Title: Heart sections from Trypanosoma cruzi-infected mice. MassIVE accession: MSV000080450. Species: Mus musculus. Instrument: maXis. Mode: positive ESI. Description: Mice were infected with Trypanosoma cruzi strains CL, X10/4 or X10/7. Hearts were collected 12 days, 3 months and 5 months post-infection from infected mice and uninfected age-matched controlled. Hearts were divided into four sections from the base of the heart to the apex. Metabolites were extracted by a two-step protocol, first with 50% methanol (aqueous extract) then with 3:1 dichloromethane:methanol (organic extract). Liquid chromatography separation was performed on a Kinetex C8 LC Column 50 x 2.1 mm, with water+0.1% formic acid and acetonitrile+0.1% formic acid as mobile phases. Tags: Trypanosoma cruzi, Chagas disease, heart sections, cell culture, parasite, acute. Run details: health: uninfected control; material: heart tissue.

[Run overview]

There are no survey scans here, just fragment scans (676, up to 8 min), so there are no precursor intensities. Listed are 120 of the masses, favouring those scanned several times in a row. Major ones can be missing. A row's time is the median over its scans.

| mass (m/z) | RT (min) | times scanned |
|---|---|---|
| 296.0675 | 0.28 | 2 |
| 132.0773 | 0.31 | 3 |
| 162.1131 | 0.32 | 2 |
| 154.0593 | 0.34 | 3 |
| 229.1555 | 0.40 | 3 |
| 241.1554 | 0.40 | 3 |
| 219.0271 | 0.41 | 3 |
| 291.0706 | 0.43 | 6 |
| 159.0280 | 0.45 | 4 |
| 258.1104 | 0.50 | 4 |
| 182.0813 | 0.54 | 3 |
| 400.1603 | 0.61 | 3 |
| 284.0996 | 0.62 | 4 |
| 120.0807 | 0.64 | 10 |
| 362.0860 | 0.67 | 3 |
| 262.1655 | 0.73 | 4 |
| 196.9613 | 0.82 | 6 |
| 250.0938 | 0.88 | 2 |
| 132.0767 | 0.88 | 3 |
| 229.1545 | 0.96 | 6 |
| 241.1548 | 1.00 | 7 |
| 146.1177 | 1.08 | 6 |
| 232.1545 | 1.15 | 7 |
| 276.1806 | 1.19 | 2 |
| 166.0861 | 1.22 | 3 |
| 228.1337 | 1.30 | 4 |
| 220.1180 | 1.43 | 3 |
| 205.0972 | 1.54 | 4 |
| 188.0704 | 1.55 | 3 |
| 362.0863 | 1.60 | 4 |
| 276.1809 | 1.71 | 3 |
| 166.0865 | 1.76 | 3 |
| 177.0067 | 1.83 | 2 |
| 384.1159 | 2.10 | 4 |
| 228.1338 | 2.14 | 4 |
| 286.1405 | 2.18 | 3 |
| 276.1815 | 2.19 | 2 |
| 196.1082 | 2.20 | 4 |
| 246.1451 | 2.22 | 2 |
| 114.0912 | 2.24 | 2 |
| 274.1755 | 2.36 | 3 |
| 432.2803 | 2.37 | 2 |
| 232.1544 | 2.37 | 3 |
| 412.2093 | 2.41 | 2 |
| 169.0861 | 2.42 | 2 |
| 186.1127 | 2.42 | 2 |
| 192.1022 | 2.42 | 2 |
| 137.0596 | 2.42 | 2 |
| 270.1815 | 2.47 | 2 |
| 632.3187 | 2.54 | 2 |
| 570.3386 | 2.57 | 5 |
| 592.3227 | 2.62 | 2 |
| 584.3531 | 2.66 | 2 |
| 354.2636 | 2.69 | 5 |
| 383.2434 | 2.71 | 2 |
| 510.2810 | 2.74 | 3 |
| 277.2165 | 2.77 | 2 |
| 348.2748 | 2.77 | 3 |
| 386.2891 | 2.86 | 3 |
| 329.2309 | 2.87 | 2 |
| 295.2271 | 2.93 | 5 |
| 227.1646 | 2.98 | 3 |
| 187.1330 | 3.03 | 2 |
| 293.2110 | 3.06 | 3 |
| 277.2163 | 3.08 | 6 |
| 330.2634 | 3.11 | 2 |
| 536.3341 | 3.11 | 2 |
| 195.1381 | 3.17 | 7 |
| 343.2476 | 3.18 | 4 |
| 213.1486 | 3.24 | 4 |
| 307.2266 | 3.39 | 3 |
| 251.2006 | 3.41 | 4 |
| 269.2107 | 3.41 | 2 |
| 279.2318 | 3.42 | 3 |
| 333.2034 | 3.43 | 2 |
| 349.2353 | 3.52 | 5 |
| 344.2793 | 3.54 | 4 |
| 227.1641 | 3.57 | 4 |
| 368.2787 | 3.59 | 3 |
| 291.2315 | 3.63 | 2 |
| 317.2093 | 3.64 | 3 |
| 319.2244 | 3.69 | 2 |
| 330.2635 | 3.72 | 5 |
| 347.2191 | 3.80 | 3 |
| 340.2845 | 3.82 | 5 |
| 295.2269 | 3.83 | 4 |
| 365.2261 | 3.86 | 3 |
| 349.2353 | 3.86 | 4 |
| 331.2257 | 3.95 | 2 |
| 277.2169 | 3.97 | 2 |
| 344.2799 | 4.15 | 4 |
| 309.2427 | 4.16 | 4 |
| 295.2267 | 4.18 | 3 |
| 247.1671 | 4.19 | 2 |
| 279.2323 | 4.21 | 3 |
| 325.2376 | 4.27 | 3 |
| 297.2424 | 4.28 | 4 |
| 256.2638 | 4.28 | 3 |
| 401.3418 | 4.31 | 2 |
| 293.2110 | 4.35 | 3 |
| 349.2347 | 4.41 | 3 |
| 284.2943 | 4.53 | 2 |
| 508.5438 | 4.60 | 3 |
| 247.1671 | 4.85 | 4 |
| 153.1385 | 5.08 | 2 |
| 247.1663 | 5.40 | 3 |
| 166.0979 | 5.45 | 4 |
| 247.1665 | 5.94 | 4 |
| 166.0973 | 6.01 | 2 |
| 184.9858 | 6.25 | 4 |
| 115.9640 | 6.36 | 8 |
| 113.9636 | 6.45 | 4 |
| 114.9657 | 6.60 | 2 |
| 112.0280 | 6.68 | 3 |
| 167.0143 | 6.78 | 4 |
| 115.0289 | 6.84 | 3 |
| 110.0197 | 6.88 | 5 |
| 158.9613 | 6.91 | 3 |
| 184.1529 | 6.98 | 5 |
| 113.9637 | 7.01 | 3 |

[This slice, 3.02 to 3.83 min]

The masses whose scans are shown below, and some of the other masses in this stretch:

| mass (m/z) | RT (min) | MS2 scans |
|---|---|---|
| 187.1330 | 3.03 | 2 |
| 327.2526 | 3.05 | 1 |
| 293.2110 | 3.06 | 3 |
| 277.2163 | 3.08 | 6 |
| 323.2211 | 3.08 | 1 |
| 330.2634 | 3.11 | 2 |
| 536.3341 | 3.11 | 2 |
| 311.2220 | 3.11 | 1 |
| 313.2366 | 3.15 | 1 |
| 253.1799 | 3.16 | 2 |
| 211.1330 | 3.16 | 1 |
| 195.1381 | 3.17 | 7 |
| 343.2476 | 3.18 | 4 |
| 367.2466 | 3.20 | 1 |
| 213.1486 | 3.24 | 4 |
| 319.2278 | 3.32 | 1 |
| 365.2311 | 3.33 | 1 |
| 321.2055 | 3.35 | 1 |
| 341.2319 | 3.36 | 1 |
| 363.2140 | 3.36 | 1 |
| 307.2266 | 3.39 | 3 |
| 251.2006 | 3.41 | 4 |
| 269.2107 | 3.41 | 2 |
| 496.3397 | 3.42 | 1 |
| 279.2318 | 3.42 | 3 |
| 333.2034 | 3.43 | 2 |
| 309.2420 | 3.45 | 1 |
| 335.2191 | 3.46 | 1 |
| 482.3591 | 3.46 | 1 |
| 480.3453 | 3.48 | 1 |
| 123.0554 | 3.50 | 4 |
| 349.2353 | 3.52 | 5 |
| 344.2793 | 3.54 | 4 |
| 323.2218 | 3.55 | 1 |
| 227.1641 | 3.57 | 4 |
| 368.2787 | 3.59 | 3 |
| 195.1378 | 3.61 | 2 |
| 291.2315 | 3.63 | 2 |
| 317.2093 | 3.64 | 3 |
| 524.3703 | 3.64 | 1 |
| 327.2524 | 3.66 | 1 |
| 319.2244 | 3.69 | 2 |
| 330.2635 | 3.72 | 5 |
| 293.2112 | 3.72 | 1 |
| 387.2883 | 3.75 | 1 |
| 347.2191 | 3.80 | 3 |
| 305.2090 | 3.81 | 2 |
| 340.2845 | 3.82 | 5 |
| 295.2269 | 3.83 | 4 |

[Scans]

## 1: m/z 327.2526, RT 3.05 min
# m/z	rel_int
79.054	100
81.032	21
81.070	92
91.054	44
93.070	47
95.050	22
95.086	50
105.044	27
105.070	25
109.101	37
Ion C19H35O4+, likely [M+H]+ of C19H34O4; structure open.
Peak assignments:
109.101 C8H13+
105.070 C8H9+
95.086 C7H11+
95.050 C6H7O+
93.070 C7H9+
91.054 C7H7+
81.070 C6H9+
81.032 C5H5O+
79.054 C6H7+

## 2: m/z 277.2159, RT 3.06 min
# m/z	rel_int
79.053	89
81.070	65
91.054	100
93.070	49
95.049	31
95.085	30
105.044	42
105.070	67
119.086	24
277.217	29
Composition C18H29O2+; not identified further.
Peak assignments:
277.217 C18H29O2+ (precursor)
119.086 C9H11+
105.070 C8H9+
95.085 C7H11+
95.049 C6H7O+
93.070 C7H9+
91.054 C7H7+
81.070 C6H9+
79.053 C6H7+

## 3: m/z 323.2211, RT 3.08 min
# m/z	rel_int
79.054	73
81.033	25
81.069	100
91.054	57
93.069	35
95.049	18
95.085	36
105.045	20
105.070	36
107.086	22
Composition C19H31O4+; not identified further.
Peak assignments:
107.086 C8H11+
105.070 C8H9+
95.085 C7H11+
95.049 C6H7O+
93.069 C7H9+
91.054 C7H7+
81.069 C6H9+
81.033 C5H5O+
79.054 C6H7+

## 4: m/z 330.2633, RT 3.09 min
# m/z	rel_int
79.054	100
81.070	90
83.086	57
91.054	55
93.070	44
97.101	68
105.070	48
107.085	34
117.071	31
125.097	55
Ion C18H36NO4+, likely [M+NH4]+ of C18H32O4; structure open.
Peak assignments:
125.097 C8H13O+
117.071 C9H9+
107.085 C8H11+
105.070 C8H9+
97.101 C7H13+
93.070 C7H9+
91.054 C7H7+
83.086 C6H11+
81.070 C6H9+
79.054 C6H7+

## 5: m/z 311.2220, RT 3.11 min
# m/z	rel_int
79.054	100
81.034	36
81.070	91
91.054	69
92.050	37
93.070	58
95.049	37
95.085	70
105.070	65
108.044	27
Composition C18H31O4+; not identified further.
Peak assignments:
105.070 C8H9+
95.085 C7H11+
95.049 C6H7O+
93.070 C7H9+
91.054 C7H7+
81.070 C6H9+
81.034 C5H5O+
79.054 C6H7+

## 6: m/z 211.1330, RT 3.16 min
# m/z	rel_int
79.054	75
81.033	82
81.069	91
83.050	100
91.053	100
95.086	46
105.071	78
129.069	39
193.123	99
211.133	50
Composition C12H19O3+; not identified further.
Peak assignments:
211.133 C12H19O3+ (precursor)
193.123 C12H17O2+
129.069 C10H9+
105.071 C8H9+
95.086 C7H11+
91.053 C7H7+
83.050 C5H7O+
81.069 C6H9+
81.033 C5H5O+
79.054 C6H7+

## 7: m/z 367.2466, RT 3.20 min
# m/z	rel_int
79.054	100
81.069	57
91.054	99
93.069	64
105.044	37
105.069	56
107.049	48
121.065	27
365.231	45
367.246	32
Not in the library, but it fragments like 4-acetyloxy-8-(3-oxo-2-pent-2-enylcyclopenten-1-yl)octanoic acid (CCC=CCC1=C(CCCCC(CCC(=O)O)OC(C)=O)CCC1=O) offset by +16.0313 = +CH4. That gives C21H34O5 ([M+H]+). The scaffold is a hypothesis.
Peak assignments:
367.246 C21H35O5+ (precursor)
121.065 C8H9O+
107.049 C7H7O+
105.069 C8H9+
93.069 C7H9+
91.054 C7H7+
81.069 C6H9+
79.054 C6H7+

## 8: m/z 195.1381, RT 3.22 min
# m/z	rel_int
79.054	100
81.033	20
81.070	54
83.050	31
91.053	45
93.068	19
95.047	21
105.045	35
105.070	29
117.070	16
Composition C12H19O2+; not identified further.
Peak assignments:
117.070 C9H9+
105.070 C8H9+
91.053 C7H7+
83.050 C5H7O+
81.070 C6H9+
81.033 C5H5O+
79.054 C6H7+

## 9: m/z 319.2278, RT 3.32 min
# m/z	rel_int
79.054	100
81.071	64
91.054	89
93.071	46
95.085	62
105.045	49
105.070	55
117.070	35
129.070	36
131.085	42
Composition C20H31O3+; not identified further.
Peak assignments:
131.085 C10H11+
129.070 C10H9+
117.070 C9H9+
105.070 C8H9+
95.085 C7H11+
93.071 C7H9+
91.054 C7H7+
81.071 C6H9+
79.054 C6H7+

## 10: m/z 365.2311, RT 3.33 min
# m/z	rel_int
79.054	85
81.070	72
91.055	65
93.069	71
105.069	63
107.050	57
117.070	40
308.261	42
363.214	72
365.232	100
Composition C21H33O5+; not identified further.
Peak assignments:
365.232 C21H33O5+ (precursor)
117.070 C9H9+
107.050 C7H7O+
105.069 C8H9+
93.069 C7H9+
91.055 C7H7+
81.070 C6H9+
79.054 C6H7+

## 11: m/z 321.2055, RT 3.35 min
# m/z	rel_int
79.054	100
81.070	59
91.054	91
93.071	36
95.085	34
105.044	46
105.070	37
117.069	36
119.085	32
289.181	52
Composition C19H29O4+; not identified further.
Peak assignments:
289.181 C18H25O3+
119.085 C9H11+
117.069 C9H9+
105.070 C8H9+
95.085 C7H11+
93.071 C7H9+
91.054 C7H7+
81.070 C6H9+
79.054 C6H7+

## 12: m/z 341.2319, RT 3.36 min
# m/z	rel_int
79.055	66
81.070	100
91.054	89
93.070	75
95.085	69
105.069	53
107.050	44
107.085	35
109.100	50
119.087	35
Composition C19H33O5+; not identified further.
Peak assignments:
119.087 C9H11+
109.100 C8H13+
107.085 C8H11+
107.050 C7H7O+
105.069 C8H9+
95.085 C7H11+
93.070 C7H9+
91.054 C7H7+
81.070 C6H9+
79.055 C6H7+

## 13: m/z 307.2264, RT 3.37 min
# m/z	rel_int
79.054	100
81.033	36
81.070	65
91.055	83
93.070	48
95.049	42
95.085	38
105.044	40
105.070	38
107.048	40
Composition C19H31O3+; not identified further.
Peak assignments:
107.048 C7H7O+
105.070 C8H9+
95.085 C7H11+
95.049 C6H7O+
93.070 C7H9+
91.055 C7H7+
81.070 C6H9+
81.033 C5H5O+
79.054 C6H7+

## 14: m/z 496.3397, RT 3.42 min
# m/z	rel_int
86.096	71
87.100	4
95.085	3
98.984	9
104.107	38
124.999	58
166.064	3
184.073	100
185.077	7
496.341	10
Level 3: LPC 16:0 | C24H50NO7P | [M+H]+.
Peak assignments:
496.341 C24H51NO7P+ (precursor)
184.073 C5H15NO4P+
124.999 C2H6O4P+
104.107 C5H14NO+
98.984 H4O4P+
86.096 C5H12N+

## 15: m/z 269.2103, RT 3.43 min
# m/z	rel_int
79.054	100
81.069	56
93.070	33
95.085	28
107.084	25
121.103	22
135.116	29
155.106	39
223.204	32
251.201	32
Composition C16H29O3+; not identified further.
Peak assignments:
251.201 C16H27O2+
223.204 C15H27O+
155.106 C9H15O2+
135.116 C10H15+
107.084 C8H11+
95.085 C7H11+
93.070 C7H9+
81.069 C6H9+
79.054 C6H7+

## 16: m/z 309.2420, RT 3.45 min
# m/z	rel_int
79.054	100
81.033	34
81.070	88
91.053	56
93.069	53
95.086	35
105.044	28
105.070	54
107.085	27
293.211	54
Composition C19H33O3+; not identified further. Class: Fatty Acyls.
Peak assignments:
293.211 C18H29O3+
107.085 C8H11+
105.070 C8H9+
95.086 C7H11+
93.069 C7H9+
91.053 C7H7+
81.070 C6H9+
81.033 C5H5O+
79.054 C6H7+

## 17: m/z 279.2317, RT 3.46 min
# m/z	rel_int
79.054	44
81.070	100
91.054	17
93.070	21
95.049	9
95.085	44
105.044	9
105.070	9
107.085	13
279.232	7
Composition C18H31O2+; not identified further.
Peak assignments:
279.232 C18H31O2+ (precursor)
107.085 C8H11+
105.070 C8H9+
95.085 C7H11+
95.049 C6H7O+
93.070 C7H9+
91.054 C7H7+
81.070 C6H9+
79.054 C6H7+

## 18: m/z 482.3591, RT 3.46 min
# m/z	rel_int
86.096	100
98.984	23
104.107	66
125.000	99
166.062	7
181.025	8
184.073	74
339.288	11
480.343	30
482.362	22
C24H52NO6P, [M+H]+: LPC O-16:0 or an isomer (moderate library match). Compound class: ether lysophosphatidylcholine.
Peak assignments:
482.362 C24H53NO6P+ (precursor)
184.073 C5H15NO4P+
125.000 C2H6O4P+
104.107 C5H14NO+
98.984 H4O4P+
86.096 C5H12N+

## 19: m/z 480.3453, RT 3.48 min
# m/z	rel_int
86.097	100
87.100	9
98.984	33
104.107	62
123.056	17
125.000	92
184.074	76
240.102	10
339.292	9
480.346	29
Ion C24H51NO6P+, likely [M+H]+ of C24H50NO6P; structure open. Class: Glycerophospholipids.
Peak assignments:
480.346 C24H51NO6P+ (precursor)
339.292 C21H39O3+
125.000 C2H6O4P+
104.107 C5H14NO+
98.984 H4O4P+
86.097 C5H12N+

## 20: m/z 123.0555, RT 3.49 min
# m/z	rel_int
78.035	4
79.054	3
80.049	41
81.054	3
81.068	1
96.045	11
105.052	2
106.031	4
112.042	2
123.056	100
[M+H]+ of C6H6N2O, probably Nicotinamide, NC(=O)c1cccnc1. Class: Pyridines and derivatives. This scan alone may not settle the call.
Possible structures for C6H6N2O [M+H]+ (probability):
88% Nicotinamide, NC(=O)c1cccnc1
12% not listed
Peak assignments:
123.056 C6H7N2O+ (precursor)
96.045 C5H6NO+
80.049 C5H6N+

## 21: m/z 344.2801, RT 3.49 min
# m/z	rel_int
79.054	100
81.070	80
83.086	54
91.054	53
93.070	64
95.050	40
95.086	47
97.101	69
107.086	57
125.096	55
Ion C19H38NO4+, likely [M+NH4]+ of C19H34O4; structure open.
Peak assignments:
125.096 C8H13O+
107.086 C8H11+
97.101 C7H13+
95.086 C7H11+
95.050 C6H7O+
93.070 C7H9+
91.054 C7H7+
83.086 C6H11+
81.070 C6H9+
79.054 C6H7+

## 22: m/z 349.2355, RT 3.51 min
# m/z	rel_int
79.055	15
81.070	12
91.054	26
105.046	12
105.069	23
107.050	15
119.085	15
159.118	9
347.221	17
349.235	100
Appears at about the same time as scan 21, and together they fit one molecule, C19H34O4, as [M+NH4]+ there and [M+Na]+ here. That would make the ion C19H34NaO4+.
Peak assignments:
349.235 C19H34NaO4+ (precursor)
159.118 C12H15+
119.085 C9H11+
107.050 C7H7O+
105.069 C8H9+
91.054 C7H7+
81.070 C6H9+
79.055 C6H7+

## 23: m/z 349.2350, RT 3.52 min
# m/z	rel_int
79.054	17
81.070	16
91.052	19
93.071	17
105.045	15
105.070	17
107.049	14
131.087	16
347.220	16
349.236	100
Appears at about the same time as scan 21, and together they fit one molecule, C19H34O4, as [M+NH4]+ there and [M+Na]+ here. So this ion is probably C19H34NaO4+.
Peak assignments:
349.236 C19H34NaO4+ (precursor)
131.087 C10H11+
107.049 C7H7O+
105.070 C8H9+
93.071 C7H9+
81.070 C6H9+
79.054 C6H7+

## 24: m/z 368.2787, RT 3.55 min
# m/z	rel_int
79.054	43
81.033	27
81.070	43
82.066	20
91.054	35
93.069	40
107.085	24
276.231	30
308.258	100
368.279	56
Composition C21H38NO4+; not identified further. This scan alone may not settle the call.
Peak assignments:
368.279 C21H38NO4+ (precursor)
308.258 C19H34NO2+
276.231 C18H30NO+
107.085 C8H11+
93.069 C7H9+
91.054 C7H7+
81.070 C6H9+
81.033 C5H5O+
79.054 C6H7+

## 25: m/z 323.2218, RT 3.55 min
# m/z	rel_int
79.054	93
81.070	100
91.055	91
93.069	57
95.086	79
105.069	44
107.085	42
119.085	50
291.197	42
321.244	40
Composition C19H31O4+; not identified further.
Peak assignments:
291.197 C18H27O3+
119.085 C9H11+
107.085 C8H11+
105.069 C8H9+
95.086 C7H11+
93.069 C7H9+
91.055 C7H7+
81.070 C6H9+
79.054 C6H7+

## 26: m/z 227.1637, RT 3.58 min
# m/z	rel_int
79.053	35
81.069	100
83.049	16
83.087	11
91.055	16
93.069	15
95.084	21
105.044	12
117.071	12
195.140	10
Composition C13H23O3+; not identified further.
Peak assignments:
117.071 C9H9+
95.084 C7H11+
93.069 C7H9+
91.055 C7H7+
83.049 C5H7O+
81.069 C6H9+
79.053 C6H7+

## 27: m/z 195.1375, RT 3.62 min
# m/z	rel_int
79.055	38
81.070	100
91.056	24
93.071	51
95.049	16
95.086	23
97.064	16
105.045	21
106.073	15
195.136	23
Composition C12H19O2+; not identified further.
Peak assignments:
195.136 C12H19O2+ (precursor)
97.064 C6H9O+
95.086 C7H11+
95.049 C6H7O+
93.071 C7H9+
81.070 C6H9+
79.055 C6H7+

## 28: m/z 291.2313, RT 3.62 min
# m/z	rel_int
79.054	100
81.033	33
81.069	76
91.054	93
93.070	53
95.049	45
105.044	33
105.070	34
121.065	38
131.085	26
Composition C19H31O2+; not identified further.
Peak assignments:
131.085 C10H11+
121.065 C8H9O+
105.070 C8H9+
95.049 C6H7O+
93.070 C7H9+
91.054 C7H7+
81.069 C6H9+
81.033 C5H5O+
79.054 C6H7+

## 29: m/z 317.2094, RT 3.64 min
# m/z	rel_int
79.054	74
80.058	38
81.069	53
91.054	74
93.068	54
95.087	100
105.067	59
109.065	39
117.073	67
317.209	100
Best ion formula, uncertain: C20H29O3+. Much of the strong signal is not assigned to this ion.

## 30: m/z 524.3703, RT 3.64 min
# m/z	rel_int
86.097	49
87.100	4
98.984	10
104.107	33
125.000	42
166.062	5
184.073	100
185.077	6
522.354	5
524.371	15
Level 3: LPC 18:0 | C26H54NO7P | [M+H]+. Branching and the place of the chain on the backbone are not determined.
Peak assignments:
524.371 C26H55NO7P+ (precursor)
184.073 C5H15NO4P+
166.062 C5H13NO3P+
125.000 C2H6O4P+
104.107 C5H14NO+
98.984 H4O4P+
86.097 C5H12N+

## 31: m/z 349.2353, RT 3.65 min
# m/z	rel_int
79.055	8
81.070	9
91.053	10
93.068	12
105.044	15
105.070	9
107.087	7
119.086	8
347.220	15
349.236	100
Comes out with scan 21, and the two masses fit one molecule, C19H34O4, as [M+NH4]+ there and [M+Na]+ here. So this ion is probably C19H34NaO4+.
Peak assignments:
349.236 C19H34NaO4+ (precursor)
119.086 C9H11+
105.070 C8H9+
81.070 C6H9+
79.055 C6H7+

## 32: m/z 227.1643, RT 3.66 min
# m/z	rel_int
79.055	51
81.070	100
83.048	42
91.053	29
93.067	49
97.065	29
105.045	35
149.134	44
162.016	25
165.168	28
Best ion formula, uncertain: C13H23O3+.

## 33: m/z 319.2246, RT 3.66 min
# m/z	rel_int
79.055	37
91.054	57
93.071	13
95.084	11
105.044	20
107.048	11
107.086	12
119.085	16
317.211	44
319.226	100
Best ion formula, uncertain: C20H31O3+.
Peak assignments:
319.226 C20H31O3+ (precursor)
119.085 C9H11+
107.086 C8H11+
107.048 C7H7O+
95.084 C7H11+
93.071 C7H9+
91.054 C7H7+
79.055 C6H7+

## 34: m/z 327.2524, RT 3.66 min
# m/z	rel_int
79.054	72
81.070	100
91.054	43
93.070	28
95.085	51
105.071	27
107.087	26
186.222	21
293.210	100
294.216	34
Ion C19H35O4+, likely [M+H]+ of C19H34O4; structure open. Class: Fatty Acyls.
Peak assignments:
293.210 C18H29O3+
105.071 C8H9+
95.085 C7H11+
93.070 C7H9+
91.054 C7H7+
81.070 C6H9+
79.054 C6H7+

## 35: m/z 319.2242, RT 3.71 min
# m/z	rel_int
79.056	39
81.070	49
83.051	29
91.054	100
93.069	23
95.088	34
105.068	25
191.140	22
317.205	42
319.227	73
Composition C20H31O3+; not identified further.
Peak assignments:
319.227 C20H31O3+ (precursor)
105.068 C8H9+
93.069 C7H9+
91.054 C7H7+
81.070 C6H9+
79.056 C6H7+

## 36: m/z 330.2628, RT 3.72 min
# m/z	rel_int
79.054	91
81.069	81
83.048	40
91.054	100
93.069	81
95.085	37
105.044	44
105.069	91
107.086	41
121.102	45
Composition C18H36NO4+; not identified further.
Peak assignments:
121.102 C9H13+
107.086 C8H11+
105.069 C8H9+
95.085 C7H11+
93.069 C7H9+
91.054 C7H7+
83.048 C5H7O+
81.069 C6H9+
79.054 C6H7+

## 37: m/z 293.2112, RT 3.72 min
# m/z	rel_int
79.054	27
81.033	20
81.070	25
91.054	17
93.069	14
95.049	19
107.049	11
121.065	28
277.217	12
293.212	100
Composition C18H29O3+; not identified further.
Possible structures for C18H28O3 [M+H]+ (probability):
15% FA 18:4+1O, CCC=CCC1C(=O)C=CC1CCCCCCCC(=O)O
85% not listed
Peak assignments:
293.212 C18H29O3+ (precursor)
121.065 C8H9O+
107.049 C7H7O+
95.049 C6H7O+
93.069 C7H9+
91.054 C7H7+
81.070 C6H9+
81.033 C5H5O+
79.054 C6H7+

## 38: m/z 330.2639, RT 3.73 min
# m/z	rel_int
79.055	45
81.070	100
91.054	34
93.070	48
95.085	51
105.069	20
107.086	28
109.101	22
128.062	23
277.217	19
Best ion formula, uncertain: C18H36NO4+.
Peak assignments:
277.217 C18H29O2+
109.101 C8H13+
107.086 C8H11+
105.069 C8H9+
95.085 C7H11+
93.070 C7H9+
91.054 C7H7+
81.070 C6H9+
79.055 C6H7+

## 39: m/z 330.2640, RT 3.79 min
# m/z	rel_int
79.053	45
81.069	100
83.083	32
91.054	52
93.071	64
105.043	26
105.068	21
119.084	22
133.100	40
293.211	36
Best ion formula, uncertain: C18H36NO4+.
Peak assignments:
133.100 C10H13+
119.084 C9H11+
105.068 C8H9+
93.071 C7H9+
91.054 C7H7+
81.069 C6H9+
79.053 C6H7+

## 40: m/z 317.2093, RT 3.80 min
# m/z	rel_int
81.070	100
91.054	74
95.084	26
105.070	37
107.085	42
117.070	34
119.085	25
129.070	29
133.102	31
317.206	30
Best ion formula, uncertain: C20H29O3+.
Peak assignments:
133.102 C10H13+
129.070 C10H9+
119.085 C9H11+
117.070 C9H9+
107.085 C8H11+
105.070 C8H9+
95.084 C7H11+
91.054 C7H7+
81.070 C6H9+

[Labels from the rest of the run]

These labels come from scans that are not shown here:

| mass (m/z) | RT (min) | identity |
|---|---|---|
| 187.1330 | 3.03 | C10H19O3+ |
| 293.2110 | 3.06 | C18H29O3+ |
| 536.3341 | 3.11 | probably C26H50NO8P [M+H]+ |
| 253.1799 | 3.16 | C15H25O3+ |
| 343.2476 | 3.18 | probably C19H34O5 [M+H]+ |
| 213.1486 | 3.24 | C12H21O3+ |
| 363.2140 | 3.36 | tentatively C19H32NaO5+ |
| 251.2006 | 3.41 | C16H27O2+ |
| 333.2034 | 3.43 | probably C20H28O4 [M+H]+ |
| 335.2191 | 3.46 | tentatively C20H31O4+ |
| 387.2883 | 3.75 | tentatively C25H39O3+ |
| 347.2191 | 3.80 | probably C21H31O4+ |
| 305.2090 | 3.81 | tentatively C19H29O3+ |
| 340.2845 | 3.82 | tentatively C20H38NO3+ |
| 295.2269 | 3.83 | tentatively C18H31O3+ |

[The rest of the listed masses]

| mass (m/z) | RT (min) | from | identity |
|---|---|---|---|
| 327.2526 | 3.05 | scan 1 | probably C19H34O4 [M+H]+ |
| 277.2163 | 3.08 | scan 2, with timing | probably [M+H-2H2O]+ of the molecule that gives 330.2634 (C18H32O4) |
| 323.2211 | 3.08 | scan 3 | C19H31O4+ |
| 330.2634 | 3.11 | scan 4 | probably C18H32O4 [M+NH4]+ |
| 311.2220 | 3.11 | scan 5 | C18H31O4+ |
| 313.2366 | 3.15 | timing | probably [M+H]+ of the molecule that gives 330.2634 (C18H32O4) |
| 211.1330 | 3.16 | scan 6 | C12H19O3+ |
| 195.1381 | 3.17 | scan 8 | C12H19O2+ |
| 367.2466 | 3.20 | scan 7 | probably C21H34O5 [M+H]+ |
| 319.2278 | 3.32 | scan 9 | C20H31O3+ |
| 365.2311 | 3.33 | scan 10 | C21H33O5+ |
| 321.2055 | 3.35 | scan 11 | C19H29O4+ |
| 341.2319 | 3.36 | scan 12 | C19H33O5+ |
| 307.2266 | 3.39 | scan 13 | C19H31O3+ |
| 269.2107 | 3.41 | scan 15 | C16H29O3+ |
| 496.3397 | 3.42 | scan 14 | LPC 16:0, C24H50NO7P [M+H]+ |
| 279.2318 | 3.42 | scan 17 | C18H31O2+ |
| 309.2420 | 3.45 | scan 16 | C19H33O3+ |
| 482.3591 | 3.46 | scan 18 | tentatively LPC O-16:0 or an isomer, C24H52NO6P [M+H]+ |
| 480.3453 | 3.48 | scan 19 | probably C24H50NO6P [M+H]+ |
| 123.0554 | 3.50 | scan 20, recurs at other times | likely Nicotinamide, C6H6N2O [M+H]+ (perhaps background, or a peak's tail) |
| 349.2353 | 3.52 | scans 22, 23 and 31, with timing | probably [M+Na]+ of the molecule that gives 344.2793 (C19H34O4) |
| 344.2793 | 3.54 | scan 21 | probably C19H34O4 [M+NH4]+ |
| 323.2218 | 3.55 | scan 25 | C19H31O4+ |
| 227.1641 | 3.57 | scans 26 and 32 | C13H23O3+ |
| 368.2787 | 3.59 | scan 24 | probably C21H38NO4+ |
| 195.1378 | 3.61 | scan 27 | C12H19O2+ |
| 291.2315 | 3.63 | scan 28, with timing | probably [M+H-2H2O]+ of the molecule that gives 327.2524 (C19H34O4) |
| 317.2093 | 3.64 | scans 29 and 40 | tentatively C20H29O3+ (the spectrum may be mixed) |
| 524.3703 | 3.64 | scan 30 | LPC 18:0, C26H54NO7P [M+H]+ |
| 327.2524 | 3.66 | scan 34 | probably C19H34O4 [M+H]+ |
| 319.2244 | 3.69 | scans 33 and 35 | tentatively C20H31O3+ |
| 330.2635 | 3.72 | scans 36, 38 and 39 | C18H36NO4+ |
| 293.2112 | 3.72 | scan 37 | C18H29O3+ |

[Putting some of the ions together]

- At 3.11 min, 3 masses probably come from one molecule, C18H32O4: 330.2634 [M+NH4]+, 313.2366 [M+H]+ and 277.2163 [M+H-2H2O]+.
- At 3.54 min, 2 masses probably come from one molecule, C19H34O4: 344.2793 [M+NH4]+ and 349.2353 [M+Na]+.
- At 3.66 min, 2 masses probably come from one molecule, C19H34O4: 327.2524 [M+H]+ and 291.2315 [M+H-2H2O]+.